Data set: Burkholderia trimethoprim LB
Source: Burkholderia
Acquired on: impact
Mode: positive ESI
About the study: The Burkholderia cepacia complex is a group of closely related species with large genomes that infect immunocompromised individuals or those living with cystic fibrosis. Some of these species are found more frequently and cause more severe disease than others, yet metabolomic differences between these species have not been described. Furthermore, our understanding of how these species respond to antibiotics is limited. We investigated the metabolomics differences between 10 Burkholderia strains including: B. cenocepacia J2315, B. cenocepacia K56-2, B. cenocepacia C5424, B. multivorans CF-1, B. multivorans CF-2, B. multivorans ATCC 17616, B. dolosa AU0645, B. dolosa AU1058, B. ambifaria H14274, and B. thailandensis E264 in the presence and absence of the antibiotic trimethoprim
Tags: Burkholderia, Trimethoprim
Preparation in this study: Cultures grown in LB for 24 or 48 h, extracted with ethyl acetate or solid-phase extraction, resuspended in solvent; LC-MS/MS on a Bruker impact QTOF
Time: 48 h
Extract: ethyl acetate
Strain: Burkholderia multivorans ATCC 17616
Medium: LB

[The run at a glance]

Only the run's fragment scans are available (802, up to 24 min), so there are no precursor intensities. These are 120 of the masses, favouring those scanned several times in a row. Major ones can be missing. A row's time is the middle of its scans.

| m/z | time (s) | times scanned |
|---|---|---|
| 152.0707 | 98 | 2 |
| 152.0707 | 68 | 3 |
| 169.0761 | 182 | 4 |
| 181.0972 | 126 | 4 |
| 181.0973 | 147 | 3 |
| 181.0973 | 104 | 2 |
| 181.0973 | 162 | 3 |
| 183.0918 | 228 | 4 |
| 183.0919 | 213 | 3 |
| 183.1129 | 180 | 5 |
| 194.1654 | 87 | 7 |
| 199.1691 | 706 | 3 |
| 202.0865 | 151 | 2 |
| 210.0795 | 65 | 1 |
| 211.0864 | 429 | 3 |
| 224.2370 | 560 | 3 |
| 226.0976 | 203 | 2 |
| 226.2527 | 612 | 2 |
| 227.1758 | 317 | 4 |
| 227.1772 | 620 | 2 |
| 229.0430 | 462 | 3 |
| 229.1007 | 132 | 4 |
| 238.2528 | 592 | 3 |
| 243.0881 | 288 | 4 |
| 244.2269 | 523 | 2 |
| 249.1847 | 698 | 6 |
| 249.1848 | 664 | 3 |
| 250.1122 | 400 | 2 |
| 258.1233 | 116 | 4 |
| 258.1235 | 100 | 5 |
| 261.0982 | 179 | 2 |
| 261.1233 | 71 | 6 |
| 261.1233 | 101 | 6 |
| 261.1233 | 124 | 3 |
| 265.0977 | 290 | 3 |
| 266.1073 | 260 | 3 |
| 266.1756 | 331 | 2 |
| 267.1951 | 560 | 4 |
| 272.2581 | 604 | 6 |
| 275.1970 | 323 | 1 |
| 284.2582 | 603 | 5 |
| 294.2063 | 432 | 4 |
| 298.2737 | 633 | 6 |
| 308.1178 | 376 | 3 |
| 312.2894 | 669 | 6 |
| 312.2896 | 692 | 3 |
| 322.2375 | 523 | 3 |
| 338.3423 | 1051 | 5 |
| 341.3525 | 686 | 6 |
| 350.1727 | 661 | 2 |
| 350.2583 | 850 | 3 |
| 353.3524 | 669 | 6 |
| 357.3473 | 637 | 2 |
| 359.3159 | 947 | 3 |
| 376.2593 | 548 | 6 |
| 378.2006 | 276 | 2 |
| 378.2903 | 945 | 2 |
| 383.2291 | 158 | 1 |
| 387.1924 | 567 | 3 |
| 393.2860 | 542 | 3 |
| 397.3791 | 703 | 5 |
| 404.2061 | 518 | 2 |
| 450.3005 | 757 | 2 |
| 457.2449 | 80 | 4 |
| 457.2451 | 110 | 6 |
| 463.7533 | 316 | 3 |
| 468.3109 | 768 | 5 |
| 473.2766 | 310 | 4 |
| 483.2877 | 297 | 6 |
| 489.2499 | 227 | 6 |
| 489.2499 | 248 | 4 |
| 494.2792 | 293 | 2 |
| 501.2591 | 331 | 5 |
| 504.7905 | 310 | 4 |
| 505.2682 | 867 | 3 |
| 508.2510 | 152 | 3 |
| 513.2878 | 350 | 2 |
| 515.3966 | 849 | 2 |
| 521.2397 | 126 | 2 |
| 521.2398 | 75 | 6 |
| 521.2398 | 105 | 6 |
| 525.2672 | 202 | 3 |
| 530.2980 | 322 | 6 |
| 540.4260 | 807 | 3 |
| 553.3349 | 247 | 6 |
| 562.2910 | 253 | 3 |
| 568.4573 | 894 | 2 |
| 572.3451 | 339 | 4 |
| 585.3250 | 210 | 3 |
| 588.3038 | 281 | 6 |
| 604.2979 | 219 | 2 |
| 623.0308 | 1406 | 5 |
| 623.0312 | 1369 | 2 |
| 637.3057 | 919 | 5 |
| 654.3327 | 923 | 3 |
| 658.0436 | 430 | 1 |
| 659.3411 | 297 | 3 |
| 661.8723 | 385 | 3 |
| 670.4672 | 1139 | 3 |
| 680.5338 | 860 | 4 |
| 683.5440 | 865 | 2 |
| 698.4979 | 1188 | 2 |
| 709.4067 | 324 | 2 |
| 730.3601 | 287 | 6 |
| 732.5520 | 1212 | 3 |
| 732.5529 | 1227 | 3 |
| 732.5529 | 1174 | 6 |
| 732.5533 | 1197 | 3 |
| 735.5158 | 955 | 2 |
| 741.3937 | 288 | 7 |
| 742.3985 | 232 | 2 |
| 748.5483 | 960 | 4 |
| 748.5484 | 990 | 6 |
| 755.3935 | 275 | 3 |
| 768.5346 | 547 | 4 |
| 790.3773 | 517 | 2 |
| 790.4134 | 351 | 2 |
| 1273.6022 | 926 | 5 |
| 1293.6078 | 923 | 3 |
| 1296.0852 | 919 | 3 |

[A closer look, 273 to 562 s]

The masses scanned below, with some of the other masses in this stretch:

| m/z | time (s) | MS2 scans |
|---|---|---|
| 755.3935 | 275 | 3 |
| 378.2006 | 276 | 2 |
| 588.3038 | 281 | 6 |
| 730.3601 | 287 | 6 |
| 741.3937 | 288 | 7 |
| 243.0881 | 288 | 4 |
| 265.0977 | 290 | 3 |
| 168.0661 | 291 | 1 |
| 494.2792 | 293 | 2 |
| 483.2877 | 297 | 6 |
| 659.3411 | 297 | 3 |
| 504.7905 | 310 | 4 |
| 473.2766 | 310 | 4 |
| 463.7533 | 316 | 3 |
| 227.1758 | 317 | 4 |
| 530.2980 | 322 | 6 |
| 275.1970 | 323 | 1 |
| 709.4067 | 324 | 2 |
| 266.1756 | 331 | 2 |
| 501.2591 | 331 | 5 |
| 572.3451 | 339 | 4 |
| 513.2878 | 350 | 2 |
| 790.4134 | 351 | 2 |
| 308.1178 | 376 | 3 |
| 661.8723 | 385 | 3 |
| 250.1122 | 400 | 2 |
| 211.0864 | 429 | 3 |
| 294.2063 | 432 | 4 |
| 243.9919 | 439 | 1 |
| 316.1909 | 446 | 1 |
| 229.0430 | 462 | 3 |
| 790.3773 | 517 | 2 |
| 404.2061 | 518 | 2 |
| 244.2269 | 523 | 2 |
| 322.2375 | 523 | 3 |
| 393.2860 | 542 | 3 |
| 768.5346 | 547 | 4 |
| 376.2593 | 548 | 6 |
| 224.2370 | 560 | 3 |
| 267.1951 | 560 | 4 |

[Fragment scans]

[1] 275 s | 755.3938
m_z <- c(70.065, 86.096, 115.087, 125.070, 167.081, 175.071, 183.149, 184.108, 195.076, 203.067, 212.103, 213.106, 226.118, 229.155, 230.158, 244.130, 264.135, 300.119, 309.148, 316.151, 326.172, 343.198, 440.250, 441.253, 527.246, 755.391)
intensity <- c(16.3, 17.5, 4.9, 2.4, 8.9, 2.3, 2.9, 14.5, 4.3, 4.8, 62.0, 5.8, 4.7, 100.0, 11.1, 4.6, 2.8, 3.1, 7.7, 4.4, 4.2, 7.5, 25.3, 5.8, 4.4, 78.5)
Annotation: Likely formula C33H54N8O12 ([M+H]+, ion C33H55N8O12+).
Fragment ions: 70.065 C4H8N+ | 86.096 C5H12N+ | 115.087 C5H11N2O+ | 167.081 C8H11N2O2+ | 184.108 C8H14N3O2+ | 195.076 C9H11N2O3+ | 203.067 C8H7N6O+ | 212.103 C9H14N3O3+ | 226.118 C10H16N3O3+ | 229.155 C11H21N2O3+ | 309.148 C20H21O3+ | 527.246 C22H35N6O9+ | 755.391 C33H55N8O12+ precursor

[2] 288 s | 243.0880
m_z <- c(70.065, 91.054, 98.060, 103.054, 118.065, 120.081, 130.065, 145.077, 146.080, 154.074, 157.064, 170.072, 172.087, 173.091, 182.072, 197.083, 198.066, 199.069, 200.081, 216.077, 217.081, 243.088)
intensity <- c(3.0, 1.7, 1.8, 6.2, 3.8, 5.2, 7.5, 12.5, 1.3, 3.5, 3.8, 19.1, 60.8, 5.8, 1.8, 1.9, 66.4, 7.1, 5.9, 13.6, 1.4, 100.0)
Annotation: [M+H]+, C12H10N4O2, [nH]1c(=O)[nH]c(=O)c2nc3cc(C)c(C)cc3nc12, lumichrome [level 2].
Fragment ions: 91.054 C7H7+ | 103.054 C8H7+ | 118.065 C8H8N+ | 130.065 C9H8N+ | 145.077 C9H9N2+ | 170.072 C10H8N3+ | 172.087 C10H10N3+ | 182.072 C11H8N3+ | 197.083 C11H9N4+ | 198.066 C11H8N3O+ | 216.077 C11H10N3O2+ | 243.088 C12H11N4O2+ precursor

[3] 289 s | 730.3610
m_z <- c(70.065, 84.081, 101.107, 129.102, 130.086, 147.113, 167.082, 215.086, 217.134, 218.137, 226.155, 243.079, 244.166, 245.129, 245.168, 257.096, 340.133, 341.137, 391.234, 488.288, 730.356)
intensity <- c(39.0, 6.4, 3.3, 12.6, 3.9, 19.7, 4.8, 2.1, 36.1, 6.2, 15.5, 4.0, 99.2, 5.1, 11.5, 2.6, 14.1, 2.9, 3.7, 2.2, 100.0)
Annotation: Likely formula C35H51N7O8S ([M+H]+, ion C35H52N7O8S+). Class: Carboxylic acids and derivatives.
Fragment ions: 70.065 C4H8N+ | 84.081 C5H10N+ | 129.102 C6H13N2O+ | 147.113 C6H15N2O2+ | 167.082 C8H11N2O2+ | 217.134 C13H17N2O+ | 226.155 C11H20N3O2+ | 243.079 C10H15N2O3S+ | 244.166 C11H22N3O3+ | 245.129 C14H17N2O2+ | 730.356 C35H52N7O8S+ precursor

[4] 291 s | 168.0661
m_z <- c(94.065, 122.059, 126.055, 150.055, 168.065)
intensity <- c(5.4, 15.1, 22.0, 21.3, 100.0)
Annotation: Likely formula C8H9NO3 ([M+H]+, ion C8H10NO3+).
Fragment ions: 94.065 C6H8N+ | 122.059 C7H8NO+ | 126.055 C6H8NO2+ | 150.055 C8H8NO2+ | 168.065 C8H10NO3+ precursor
Candidates for C8H9NO3 [M+H]+, with the chance of each: 2-acetyl-3-hydroxy-1-methylpyridin-4-one, CC(=O)c1c(O)c(=O)ccn1C 0.06 | Pyridoxal, Cc1ncc(CO)c(C=O)c1O 0.05 | other 0.89

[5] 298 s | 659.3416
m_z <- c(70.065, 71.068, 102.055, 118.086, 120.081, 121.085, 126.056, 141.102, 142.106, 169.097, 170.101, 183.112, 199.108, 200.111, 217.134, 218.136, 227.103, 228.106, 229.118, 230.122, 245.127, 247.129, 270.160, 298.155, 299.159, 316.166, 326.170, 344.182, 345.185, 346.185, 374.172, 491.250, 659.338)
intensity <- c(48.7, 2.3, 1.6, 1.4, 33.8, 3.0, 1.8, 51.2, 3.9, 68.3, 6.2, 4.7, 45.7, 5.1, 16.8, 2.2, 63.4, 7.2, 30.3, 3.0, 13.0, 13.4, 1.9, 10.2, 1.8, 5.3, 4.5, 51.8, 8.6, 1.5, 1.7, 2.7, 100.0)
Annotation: Likely formula C32H46N6O9 ([M+H]+, ion C32H47N6O9+). Class: Carboxylic acids and derivatives.
Fragment ions: 70.065 C4H8N+ | 120.081 C8H10N+ | 141.102 C7H13N2O+ | 169.097 C8H13N2O2+ | 183.112 C9H15N2O2+ | 199.108 C9H15N2O3+ | 217.134 C13H17N2O+ | 227.103 C10H15N2O4+ | 229.118 C10H17N2O4+ | 247.129 C10H19N2O5+ | 298.155 C17H20N3O2+ | 316.166 C17H22N3O3+ | 326.170 C15H24N3O5+ | 344.182 C15H26N3O6+ | 491.250 C24H35N4O7+ | 659.338 C32H47N6O9+ precursor
Candidates for C32H46N6O9 [M+H]+, with the chance of each: CC(N)C(=O)N1CCCC1C(=O)NC(Cc1ccccc1)C(=O)N1CCCC1C(=O)NC(CCC(=O)O)C(=O)NC(C(=O)O)C(C)C (in silico) 0.24 | other 0.76

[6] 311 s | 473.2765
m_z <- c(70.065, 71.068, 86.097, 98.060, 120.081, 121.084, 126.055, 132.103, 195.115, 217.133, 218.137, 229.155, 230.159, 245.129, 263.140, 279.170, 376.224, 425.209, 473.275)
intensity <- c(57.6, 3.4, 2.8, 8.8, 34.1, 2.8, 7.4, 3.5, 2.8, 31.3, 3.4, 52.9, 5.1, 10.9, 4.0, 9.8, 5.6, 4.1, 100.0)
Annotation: Likely formula C25H36N4O5 ([M+H]+, ion C25H37N4O5+). Class: Polypeptides.
Fragment ions: 70.065 C4H8N+ | 86.097 C5H12N+ | 98.060 C5H8NO+ | 120.081 C8H10N+ | 126.055 C6H8NO2+ | 132.103 C6H14NO2+ | 217.133 C13H17N2O+ | 229.155 C11H21N2O3+ | 245.129 C14H17N2O2+ | 279.170 C15H23N2O3+ | 376.224 C20H30N3O4+ | 473.275 C25H37N4O5+ precursor
Candidates for C25H36N4O5 [M+H]+, with the chance of each: CCC(C)C(NC(=O)C1CCCN1C(=O)C(Cc1ccccc1)NC(=O)C1CCCN1)C(=O)O (in silico) 0.16 | CC(C)CC(NC(=O)C1CCCN1C(=O)C(Cc1ccccc1)NC(=O)C1CCCN1)C(=O)O (in silico) 0.05 | other 0.79

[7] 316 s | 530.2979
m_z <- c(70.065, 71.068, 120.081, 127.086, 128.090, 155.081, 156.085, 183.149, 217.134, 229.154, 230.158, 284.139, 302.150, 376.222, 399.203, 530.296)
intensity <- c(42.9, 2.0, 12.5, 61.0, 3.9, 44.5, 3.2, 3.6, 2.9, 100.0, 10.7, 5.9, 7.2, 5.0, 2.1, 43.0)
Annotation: Likely formula C27H39N5O6 ([M+H]+, ion C27H40N5O6+). Class: Polypeptides.
Fragment ions: 70.065 C4H8N+ | 120.081 C8H10N+ | 127.086 C6H11N2O+ | 155.081 C7H11N2O2+ | 229.154 C11H21N2O3+ | 284.139 C16H18N3O2+ | 302.150 C16H20N3O3+ | 376.222 C20H30N3O4+ | 530.296 C27H40N5O6+ precursor
Candidates for C27H39N5O6 [M+H]+, with the chance of each: CCC(C)C(NC(=O)C1CCCN1C(=O)C(Cc1ccccc1)NC(=O)C1CCCN1C(=O)CN)C(=O)O 0.49 | CC(C)CC(NC(=O)C1CCCN1C(=O)C(Cc1ccccc1)NC(=O)C1CCCN1C(=O)CN)C(=O)O 0.21 | other 0.30

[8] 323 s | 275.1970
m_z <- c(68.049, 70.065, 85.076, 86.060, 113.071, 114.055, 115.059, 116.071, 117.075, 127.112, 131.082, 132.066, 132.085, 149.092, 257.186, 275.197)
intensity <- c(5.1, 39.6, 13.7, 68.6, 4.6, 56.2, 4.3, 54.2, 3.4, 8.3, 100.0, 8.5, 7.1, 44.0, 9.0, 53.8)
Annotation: Likely formula C13H26N2O4 ([M+H]+, ion C13H27N2O4+). Class: Carboxylic acids and derivatives.
Fragment ions: 68.049 C4H6N+ | 70.065 C4H8N+ | 85.076 C4H9N2+ | 86.060 C4H8NO+ | 113.071 C5H9N2O+ | 114.055 C5H8NO2+ | 116.071 C5H10NO2+ | 127.112 C8H15O+ | 131.082 C5H11N2O2+ | 132.066 C5H10NO3+ | 149.092 C5H13N2O3+ | 257.186 C13H25N2O3+ | 275.197 C13H27N2O4+ precursor
Candidates for C13H26N2O4 [M+H]+, with the chance of each: CCCCCCCC(=O)N(O)CCCC(N)C(=O)O (in silico) 0.13 | other 0.87

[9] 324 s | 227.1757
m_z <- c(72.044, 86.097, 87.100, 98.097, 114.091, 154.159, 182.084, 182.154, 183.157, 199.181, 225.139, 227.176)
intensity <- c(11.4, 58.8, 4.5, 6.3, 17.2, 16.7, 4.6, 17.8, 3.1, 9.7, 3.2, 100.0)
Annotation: Ion formula C12H23N2O2+; adduct and structure open. Class: Carboxylic acids and derivatives.
Fragment ions: 72.044 C3H6NO+ | 86.097 C5H12N+ | 98.097 C6H12N+ | 114.091 C6H12NO+ | 154.159 C10H20N+ | 182.154 C11H20NO+ | 199.181 C11H23N2O+ | 227.176 C12H23N2O2+ precursor

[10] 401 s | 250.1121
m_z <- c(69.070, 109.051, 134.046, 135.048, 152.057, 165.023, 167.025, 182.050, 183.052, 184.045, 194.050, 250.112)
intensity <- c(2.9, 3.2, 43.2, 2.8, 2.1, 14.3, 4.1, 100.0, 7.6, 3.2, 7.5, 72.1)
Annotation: Likely formula C11H15N5S ([M+H]+, ion C11H16N5S+). Class: Imidazopyrimidines.
Fragment ions: 134.046 C5H4N5+ | 165.023 C6H5N4S+ | 182.050 C6H8N5S+ | 194.050 C7H8N5S+ | 250.112 C11H16N5S+ precursor
Candidates for C11H15N5S [M+H]+, with the chance of each: N-(3-methylbut-2-enyl)-2-methylsulfanyl-7H-purin-6-amine, CSc1nc(NCC=C(C)C)c2[nH]cnc2n1 0.34 | other 0.66

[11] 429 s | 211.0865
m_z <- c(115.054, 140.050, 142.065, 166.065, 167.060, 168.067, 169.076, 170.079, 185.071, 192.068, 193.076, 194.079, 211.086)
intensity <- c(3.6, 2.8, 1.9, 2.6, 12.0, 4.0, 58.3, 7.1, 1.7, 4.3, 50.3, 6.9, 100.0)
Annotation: Level 2: 1-acetyl beta carboline | C13H10N2O | [M+H]+ | CC(=O)c1nccc2c1[nH]c1ccccc12.
Fragment ions: 166.065 C12H8N+ | 167.060 C11H7N2+ | 169.076 C11H9N2+ | 185.071 C11H9N2O+ | 193.076 C13H9N2+ | 211.086 C13H11N2O+ precursor

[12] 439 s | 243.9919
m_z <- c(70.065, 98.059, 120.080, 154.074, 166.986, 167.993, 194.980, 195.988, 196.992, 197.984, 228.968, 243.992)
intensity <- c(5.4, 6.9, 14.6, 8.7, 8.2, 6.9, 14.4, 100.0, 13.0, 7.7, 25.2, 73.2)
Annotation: Likely formula C9H9NOS3 ([M+H]+, ion C9H10NOS3+).
Fragment ions: 98.059 C5H8NO+ | 120.080 C8H10N+ | 167.993 C7H6NS2+ | 194.980 C8H5NOS2+• | 195.988 C8H6NOS2+ | 228.968 C8H7NOS3+• | 243.992 C9H10NOS3+ precursor
Candidates for C9H9NOS3 [M+H]+, with the chance of each: CSc1c(O)cc2scnc2c1SC (in silico) 0.07 | CSc1nc2ccc(O)c(SC)c2s1 (in silico) 0.04 | other 0.89

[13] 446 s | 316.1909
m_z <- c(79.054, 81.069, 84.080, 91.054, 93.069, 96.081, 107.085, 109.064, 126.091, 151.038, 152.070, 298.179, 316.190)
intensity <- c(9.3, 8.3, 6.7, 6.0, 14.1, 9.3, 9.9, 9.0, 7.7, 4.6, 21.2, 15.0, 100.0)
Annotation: Likely formula C19H25NO3 ([M+H]+, ion C19H26NO3+).
Fragment ions: 79.054 C6H7+ | 81.069 C6H9+ | 84.080 C5H10N+ | 91.054 C7H7+ | 93.069 C7H9+ | 96.081 C6H10N+ | 107.085 C8H11+ | 109.064 C7H9O+ | 126.091 C7H12NO+ | 151.038 C8H7O3+ | 152.070 C8H10NO2+ | 298.179 C19H24NO2+ | 316.190 C19H26NO3+ precursor
Candidates for C19H25NO3 [M+H]+, with the chance of each: CC1CCCC2C=CC(C)C(C)(C3=CC(=O)C(=CN)C(=O)O3)C12 0.08 | CCNC=C1C(=O)C=C(C2C(C)C=CC3CCCCC32)OC1=O 0.08 | other 0.84

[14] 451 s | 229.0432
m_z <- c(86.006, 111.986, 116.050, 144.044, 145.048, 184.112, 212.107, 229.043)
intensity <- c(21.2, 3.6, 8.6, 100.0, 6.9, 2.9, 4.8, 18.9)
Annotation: Likely formula C12H8N2OS ([M+H]+, ion C12H9N2OS+). Class: Indoles and derivatives.
Fragment ions: 86.006 C3H4NS+ | 116.050 C8H6N+ | 144.044 C9H6NO+ | 229.043 C12H9N2OS+ precursor

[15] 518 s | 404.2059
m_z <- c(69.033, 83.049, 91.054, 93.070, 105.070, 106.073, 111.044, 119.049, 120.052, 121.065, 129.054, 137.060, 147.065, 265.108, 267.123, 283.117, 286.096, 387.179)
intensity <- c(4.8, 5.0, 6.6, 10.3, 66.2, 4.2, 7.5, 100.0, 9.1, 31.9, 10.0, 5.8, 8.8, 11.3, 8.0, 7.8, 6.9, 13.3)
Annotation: Likely formula C22H26O6 ([M+NH4]+, ion C22H30NO6+).
Fragment ions: 69.033 C4H5O+ | 83.049 C5H7O+ | 91.054 C7H7+ | 93.070 C7H9+ | 105.070 C8H9+ | 111.044 C6H7O2+ | 119.049 C8H7O+ | 121.065 C8H9O+ | 129.054 C6H9O3+ | 137.060 C8H9O2+ | 147.065 C6H11O4+ | 265.108 C14H17O5+ | 267.123 C14H19O5+ | 283.117 C14H19O6+ | 387.179 C22H27O6+
Candidates for C22H26O6 [M+NH4]+, with the chance of each: Cc1ccc(C2OC3COC(c4ccc(C)cc4)OC3C(C(O)CO)O2)cc1 0.44 | Cc1ccc(C2OCC(C(O)C(O)C3COC(c4ccc(C)cc4)O3)O2)cc1 0.07 | Cc1ccc(C2OCC(C3OC(c4ccc(C)cc4)OC3C(O)CO)O2)cc1 0.04 | Cc1cccc(C2OC3COC(c4cccc(C)c4)OC3C(C(O)CO)O2)c1 0.03 | other 0.42

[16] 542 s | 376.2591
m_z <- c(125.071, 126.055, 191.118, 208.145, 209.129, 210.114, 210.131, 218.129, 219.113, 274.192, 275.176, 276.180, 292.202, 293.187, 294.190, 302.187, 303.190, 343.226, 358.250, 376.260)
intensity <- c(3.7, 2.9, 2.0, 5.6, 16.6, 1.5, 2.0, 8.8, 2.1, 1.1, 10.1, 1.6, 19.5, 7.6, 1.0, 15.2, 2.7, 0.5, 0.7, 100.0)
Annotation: Ion formula C21H34N3O3+; adduct and structure open.
Fragment ions: 125.071 C6H9N2O+ | 126.055 C6H8NO2+ | 191.118 C11H15N2O+ | 208.145 C11H18N3O+ | 209.129 C11H17N2O2+ | 218.129 C12H16N3O+ | 219.113 C12H15N2O2+ | 274.192 C16H24N3O+ | 275.176 C16H23N2O2+ | 292.202 C16H26N3O2+ | 293.187 C19H23N3+• | 302.187 C17H24N3O2+ | 376.260 C21H34N3O3+ precursor

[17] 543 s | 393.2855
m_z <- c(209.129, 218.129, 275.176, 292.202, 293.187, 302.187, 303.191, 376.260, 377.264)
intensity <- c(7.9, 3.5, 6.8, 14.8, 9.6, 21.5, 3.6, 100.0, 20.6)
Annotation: Ion formula C21H37N4O3+; adduct and structure open. Class: Benzene and substituted derivatives.
Fragment ions: 209.129 C11H17N2O2+ | 275.176 C16H23N2O2+ | 292.202 C16H26N3O2+ | 293.187 C16H25N2O3+ | 302.187 C19H26O3+• | 376.260 C21H34N3O3+

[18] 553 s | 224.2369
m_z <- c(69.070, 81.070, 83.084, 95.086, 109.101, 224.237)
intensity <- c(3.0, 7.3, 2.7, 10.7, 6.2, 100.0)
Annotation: Ion formula C15H30N+; adduct and structure open.
Fragment ions: 69.070 C5H9+ | 81.070 C6H9+ | 95.086 C7H11+ | 109.101 C8H13+ | 224.237 C15H30N+ precursor

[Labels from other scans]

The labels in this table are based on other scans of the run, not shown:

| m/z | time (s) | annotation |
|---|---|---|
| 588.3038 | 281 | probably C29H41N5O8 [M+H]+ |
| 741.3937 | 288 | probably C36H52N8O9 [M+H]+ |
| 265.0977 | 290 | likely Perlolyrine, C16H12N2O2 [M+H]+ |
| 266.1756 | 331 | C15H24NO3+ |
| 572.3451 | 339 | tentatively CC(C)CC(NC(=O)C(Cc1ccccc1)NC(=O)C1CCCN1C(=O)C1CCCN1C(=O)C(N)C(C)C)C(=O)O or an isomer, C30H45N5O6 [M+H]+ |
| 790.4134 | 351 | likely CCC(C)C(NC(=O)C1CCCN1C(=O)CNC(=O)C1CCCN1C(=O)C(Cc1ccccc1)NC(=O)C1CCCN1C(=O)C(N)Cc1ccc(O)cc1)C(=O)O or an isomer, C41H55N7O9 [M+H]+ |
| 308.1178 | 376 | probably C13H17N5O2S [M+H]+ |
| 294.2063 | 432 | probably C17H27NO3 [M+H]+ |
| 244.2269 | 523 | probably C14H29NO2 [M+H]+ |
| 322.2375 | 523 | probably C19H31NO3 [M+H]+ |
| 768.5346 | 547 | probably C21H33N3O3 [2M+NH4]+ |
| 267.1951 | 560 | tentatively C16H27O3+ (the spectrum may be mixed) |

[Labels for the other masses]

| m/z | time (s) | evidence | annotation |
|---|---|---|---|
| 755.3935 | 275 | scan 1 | probably C33H54N8O12 [M+H]+ |
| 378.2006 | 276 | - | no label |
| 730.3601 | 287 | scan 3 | probably C35H51N7O8S [M+H]+ |
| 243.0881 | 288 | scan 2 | putatively lumichrome, C12H10N4O2 [M+H]+ |
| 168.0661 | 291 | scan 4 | probably C8H9NO3 [M+H]+ |
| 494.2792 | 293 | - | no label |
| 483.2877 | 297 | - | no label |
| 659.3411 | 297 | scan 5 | probably C32H46N6O9 [M+H]+ |
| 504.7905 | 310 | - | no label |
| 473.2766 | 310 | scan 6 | probably C25H36N4O5 [M+H]+ |
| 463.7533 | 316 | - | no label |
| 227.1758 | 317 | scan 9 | C12H23N2O2+ |
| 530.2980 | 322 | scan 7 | probably C27H39N5O6 [M+H]+ |
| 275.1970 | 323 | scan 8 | probably C13H26N2O4 [M+H]+ |
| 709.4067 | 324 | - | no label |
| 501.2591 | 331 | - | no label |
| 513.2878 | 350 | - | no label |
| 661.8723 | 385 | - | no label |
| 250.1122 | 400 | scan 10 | probably C11H15N5S [M+H]+ |
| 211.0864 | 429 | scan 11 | putatively 1-acetyl beta carboline, C13H10N2O [M+H]+ |
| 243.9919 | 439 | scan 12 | probably C9H9NOS3 [M+H]+ |
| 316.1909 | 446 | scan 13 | probably C19H25NO3 [M+H]+ |
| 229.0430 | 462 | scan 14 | probably C12H8N2OS [M+H]+ |
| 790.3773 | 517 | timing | probably [2M+NH4]+ of the molecule that gives 404.2061 (C22H26O6) |
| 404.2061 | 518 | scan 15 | probably C22H26O6 [M+NH4]+ |
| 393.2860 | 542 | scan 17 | C21H37N4O3+ |
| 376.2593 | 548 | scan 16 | C21H34N3O3+ |
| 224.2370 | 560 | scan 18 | C15H30N+ |

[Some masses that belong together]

- At 518 s, 2 masses probably come from one molecule, C22H26O6: 404.2061 [M+NH4]+ and 790.3773 [2M+NH4]+.